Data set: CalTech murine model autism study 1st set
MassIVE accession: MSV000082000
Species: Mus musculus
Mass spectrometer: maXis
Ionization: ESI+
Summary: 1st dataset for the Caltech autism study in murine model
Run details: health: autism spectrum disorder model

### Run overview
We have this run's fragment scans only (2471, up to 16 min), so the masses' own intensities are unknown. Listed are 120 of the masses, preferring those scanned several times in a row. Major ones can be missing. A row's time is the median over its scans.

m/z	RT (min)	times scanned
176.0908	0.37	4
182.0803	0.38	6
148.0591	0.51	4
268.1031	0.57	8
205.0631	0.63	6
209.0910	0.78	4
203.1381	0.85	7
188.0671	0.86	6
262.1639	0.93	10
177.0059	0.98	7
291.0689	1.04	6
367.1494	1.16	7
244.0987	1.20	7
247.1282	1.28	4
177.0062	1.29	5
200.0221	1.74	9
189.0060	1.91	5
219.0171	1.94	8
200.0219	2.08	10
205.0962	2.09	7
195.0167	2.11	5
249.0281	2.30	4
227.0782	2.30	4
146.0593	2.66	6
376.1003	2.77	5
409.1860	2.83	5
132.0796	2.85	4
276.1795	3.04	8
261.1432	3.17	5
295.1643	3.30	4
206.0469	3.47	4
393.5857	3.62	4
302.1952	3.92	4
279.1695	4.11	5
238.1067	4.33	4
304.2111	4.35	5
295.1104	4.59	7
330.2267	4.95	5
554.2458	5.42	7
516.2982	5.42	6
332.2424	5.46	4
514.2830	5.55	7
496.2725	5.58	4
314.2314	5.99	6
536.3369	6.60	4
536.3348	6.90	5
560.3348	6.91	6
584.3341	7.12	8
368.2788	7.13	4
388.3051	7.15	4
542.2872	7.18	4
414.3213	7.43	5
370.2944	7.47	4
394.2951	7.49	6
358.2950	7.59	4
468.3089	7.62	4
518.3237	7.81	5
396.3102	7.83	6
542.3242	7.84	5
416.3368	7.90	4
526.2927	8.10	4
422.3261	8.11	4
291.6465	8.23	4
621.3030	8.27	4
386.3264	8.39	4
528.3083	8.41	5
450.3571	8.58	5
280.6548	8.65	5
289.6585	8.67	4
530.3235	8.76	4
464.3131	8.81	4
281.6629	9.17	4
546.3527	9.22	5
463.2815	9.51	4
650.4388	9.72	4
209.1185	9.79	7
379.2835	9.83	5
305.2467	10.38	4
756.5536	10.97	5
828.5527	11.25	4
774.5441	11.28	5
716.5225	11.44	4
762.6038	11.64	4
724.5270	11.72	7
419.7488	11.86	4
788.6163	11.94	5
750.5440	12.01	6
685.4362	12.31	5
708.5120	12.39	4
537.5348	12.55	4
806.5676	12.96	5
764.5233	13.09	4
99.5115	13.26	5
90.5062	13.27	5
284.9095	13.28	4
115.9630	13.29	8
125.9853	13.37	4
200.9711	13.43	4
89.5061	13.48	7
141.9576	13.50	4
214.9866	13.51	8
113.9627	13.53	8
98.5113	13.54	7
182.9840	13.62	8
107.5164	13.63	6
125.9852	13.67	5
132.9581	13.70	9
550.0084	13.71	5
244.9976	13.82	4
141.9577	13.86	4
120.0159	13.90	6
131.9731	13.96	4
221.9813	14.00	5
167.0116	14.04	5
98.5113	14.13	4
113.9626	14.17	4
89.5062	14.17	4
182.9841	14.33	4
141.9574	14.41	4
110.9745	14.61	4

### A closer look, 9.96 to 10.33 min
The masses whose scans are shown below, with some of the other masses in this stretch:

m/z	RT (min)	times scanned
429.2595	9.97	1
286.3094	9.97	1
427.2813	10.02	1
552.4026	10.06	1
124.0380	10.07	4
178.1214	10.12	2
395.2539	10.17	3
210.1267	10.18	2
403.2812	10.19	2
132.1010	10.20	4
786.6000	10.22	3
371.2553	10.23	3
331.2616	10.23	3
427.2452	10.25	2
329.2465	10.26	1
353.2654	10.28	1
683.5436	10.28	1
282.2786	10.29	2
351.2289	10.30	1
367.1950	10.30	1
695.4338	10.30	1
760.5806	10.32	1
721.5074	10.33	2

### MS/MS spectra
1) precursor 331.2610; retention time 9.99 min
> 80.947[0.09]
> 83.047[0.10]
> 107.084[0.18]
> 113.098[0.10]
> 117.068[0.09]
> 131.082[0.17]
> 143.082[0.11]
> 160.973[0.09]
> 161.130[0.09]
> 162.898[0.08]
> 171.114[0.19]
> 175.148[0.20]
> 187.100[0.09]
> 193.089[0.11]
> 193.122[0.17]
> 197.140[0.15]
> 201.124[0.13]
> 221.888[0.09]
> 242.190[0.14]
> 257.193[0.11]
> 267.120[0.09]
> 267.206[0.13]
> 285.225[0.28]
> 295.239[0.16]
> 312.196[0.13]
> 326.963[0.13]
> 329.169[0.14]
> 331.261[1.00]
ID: Neutral losses: 2 H2O to 295.239. By mass alone: 107.084 C8H11+.

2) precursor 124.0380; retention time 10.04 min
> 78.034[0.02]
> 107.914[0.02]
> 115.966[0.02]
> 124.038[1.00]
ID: Best ion formula, uncertain: C6H6NO2+. This scan alone may not settle the call.

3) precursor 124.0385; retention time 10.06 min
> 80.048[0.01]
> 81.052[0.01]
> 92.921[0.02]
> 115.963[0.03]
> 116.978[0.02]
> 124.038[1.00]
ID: Best ion formula, uncertain: C6H6NO2+.

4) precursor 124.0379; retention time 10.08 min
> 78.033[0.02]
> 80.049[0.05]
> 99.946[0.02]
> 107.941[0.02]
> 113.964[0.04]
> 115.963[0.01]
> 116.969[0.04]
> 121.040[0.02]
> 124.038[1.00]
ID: Ion C6H6NO2+, likely [M+H]+ of C6H5NO2; structure open.

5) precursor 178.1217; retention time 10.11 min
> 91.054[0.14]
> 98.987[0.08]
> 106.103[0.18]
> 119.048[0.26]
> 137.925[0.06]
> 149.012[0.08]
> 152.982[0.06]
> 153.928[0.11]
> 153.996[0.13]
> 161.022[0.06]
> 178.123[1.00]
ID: Neutral losses: C3H9N to 119.048. By mass alone: 91.054 C7H7+.

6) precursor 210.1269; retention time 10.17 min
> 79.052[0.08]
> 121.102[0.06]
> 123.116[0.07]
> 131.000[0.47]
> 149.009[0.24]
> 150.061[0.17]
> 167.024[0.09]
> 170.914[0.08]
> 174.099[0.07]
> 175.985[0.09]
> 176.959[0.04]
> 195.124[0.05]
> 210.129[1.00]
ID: By mass alone: 121.102 C9H13+.

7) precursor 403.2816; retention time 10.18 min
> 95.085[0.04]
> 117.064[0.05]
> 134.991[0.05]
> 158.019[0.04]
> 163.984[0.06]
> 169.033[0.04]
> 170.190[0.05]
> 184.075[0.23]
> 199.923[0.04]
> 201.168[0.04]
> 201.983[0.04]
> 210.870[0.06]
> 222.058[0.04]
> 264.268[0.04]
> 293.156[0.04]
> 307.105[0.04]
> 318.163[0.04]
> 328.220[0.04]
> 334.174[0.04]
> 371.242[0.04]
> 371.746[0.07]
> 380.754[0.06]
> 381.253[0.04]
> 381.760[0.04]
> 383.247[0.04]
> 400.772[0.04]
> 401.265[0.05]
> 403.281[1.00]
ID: By mass alone: 170.190 C11H24N+, 117.064 C4H9N2O2+, 95.085 C7H11+.

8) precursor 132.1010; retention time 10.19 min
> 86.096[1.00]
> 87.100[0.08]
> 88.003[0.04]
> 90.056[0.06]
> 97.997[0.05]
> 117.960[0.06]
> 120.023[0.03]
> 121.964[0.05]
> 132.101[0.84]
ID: [M+H]+ of C6H13NO2; a weak lead is Leucine, CC(C)CC(N)C(=O)O or something close to it. This scan alone may not settle the call.
Annotated peaks: 86.096 C5H12N+ | 132.101 C6H14NO2+ (precursor)

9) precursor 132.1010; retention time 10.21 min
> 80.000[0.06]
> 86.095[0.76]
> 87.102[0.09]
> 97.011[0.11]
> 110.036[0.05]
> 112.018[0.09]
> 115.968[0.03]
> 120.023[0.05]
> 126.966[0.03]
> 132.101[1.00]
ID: Ion C6H14NO2+, likely [M+H]+ of C6H13NO2; structure open. This scan alone may not settle the call.
Candidates for C6H13NO2 [M+H]+, with the chance of each: Leucine, CC(C)CC(N)C(=O)O, p=41% | something else, p=59%
Annotated peaks: 86.095 C5H12N+ | 132.101 C6H14NO2+ (precursor)

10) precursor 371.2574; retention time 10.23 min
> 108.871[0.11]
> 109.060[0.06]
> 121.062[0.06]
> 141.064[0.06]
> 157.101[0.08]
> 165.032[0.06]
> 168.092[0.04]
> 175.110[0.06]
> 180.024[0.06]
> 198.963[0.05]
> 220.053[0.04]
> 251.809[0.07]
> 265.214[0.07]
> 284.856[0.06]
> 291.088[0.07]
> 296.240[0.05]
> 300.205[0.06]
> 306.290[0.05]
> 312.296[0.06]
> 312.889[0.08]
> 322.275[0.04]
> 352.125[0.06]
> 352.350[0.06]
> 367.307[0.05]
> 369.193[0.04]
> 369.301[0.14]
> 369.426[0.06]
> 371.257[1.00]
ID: Best ion formula, uncertain: C24H35O3+.

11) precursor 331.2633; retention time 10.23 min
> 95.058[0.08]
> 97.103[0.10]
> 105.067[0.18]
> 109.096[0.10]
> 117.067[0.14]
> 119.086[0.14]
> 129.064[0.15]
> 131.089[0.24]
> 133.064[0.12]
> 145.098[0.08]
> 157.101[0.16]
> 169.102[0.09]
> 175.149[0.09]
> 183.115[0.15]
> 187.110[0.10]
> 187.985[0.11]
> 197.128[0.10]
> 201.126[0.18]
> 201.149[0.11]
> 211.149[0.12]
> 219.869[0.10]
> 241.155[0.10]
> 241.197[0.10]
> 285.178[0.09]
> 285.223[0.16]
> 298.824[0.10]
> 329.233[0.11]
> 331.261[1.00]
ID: Composition C22H35O2+; not identified further.

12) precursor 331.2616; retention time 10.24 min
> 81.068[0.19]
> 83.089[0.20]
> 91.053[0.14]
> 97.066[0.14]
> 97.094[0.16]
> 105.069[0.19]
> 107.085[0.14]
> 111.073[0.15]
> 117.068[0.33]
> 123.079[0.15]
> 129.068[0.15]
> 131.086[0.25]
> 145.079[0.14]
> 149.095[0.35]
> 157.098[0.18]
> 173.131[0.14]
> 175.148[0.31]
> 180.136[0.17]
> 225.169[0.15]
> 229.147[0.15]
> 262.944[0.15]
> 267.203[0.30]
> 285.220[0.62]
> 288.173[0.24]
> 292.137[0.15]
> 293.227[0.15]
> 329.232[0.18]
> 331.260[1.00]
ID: Composition C22H35O2+; not identified further.

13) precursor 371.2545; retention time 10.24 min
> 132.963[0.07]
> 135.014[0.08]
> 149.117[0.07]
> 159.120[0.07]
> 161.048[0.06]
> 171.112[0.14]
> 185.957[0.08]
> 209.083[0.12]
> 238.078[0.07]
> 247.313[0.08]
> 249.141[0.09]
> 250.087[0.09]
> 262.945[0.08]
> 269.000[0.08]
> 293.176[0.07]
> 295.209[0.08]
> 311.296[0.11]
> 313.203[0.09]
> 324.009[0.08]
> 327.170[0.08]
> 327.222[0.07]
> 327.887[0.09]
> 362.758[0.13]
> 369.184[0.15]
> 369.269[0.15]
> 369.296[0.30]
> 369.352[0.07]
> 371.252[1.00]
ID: Best ion formula, uncertain: C22H36NaO3+. This ion alone may not settle the call.

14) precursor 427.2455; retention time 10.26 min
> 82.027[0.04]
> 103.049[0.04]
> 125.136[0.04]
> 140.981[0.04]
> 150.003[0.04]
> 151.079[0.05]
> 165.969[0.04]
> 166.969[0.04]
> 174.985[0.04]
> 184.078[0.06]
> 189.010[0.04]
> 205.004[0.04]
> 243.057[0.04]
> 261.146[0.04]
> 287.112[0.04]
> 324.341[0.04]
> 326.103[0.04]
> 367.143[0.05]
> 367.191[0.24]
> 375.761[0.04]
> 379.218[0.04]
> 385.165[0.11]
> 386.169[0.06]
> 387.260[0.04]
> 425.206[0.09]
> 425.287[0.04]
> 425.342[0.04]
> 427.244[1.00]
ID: By mass alone: 103.049 C3H7N2O2+.

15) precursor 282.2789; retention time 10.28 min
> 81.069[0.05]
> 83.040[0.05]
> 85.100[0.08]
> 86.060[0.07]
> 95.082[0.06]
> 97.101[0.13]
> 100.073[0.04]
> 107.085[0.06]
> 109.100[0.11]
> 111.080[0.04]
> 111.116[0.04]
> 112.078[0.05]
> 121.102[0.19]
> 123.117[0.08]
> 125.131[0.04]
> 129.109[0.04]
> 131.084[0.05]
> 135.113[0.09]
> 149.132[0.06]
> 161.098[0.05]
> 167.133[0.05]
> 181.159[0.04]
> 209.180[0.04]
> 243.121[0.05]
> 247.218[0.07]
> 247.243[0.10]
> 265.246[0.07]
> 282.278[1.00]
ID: Composition C18H36NO+; not identified further.

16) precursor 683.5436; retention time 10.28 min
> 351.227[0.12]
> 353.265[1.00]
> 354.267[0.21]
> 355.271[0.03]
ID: Composition C38H76NaO8+; not identified further.

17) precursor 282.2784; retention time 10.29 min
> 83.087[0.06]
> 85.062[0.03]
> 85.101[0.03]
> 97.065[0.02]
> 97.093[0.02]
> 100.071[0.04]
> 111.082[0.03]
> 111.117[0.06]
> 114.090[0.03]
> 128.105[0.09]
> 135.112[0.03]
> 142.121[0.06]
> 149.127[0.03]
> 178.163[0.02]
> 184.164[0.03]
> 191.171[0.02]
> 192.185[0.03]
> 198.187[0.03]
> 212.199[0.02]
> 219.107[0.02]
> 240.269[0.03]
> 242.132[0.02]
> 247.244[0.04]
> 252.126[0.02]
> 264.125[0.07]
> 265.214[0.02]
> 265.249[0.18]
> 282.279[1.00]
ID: Ion C18H36NO+, likely [M+H]+ of C18H35NO; structure open.

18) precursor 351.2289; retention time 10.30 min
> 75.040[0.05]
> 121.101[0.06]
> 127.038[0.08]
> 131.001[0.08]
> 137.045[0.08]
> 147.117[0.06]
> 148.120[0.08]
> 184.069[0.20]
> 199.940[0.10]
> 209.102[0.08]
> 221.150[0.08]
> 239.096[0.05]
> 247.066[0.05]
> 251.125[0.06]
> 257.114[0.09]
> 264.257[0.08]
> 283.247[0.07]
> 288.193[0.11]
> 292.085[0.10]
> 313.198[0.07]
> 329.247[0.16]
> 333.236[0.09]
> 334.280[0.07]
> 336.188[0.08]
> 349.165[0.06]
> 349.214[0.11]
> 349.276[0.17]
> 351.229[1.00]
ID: Composition C22H32NaO2+; not identified further. This ion alone may not settle the call.

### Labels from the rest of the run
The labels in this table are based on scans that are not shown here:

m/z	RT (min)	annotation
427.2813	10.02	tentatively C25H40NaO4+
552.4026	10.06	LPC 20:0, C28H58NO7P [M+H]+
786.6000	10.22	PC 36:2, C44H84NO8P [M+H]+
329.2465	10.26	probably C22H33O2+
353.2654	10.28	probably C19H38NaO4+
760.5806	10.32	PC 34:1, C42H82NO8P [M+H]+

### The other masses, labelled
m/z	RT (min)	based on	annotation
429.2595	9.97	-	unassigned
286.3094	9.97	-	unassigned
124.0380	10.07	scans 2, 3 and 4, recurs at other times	probably C6H5NO2 [M+H]+ (perhaps background, or a peak's tail)
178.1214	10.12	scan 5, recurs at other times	unassigned (perhaps background, or a peak's tail)
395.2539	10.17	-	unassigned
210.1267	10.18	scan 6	unassigned
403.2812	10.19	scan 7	unassigned
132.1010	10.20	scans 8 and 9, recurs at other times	tentatively Leucine or an isomer, C6H13NO2 [M+H]+ (perhaps background, or a peak's tail)
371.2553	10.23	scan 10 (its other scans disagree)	tentatively C24H35O3+
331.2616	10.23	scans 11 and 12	probably C22H35O2+
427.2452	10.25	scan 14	unassigned
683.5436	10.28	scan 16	C38H76NaO8+
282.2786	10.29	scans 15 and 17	probably C18H35NO [M+H]+
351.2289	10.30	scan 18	probably C22H32NaO2+
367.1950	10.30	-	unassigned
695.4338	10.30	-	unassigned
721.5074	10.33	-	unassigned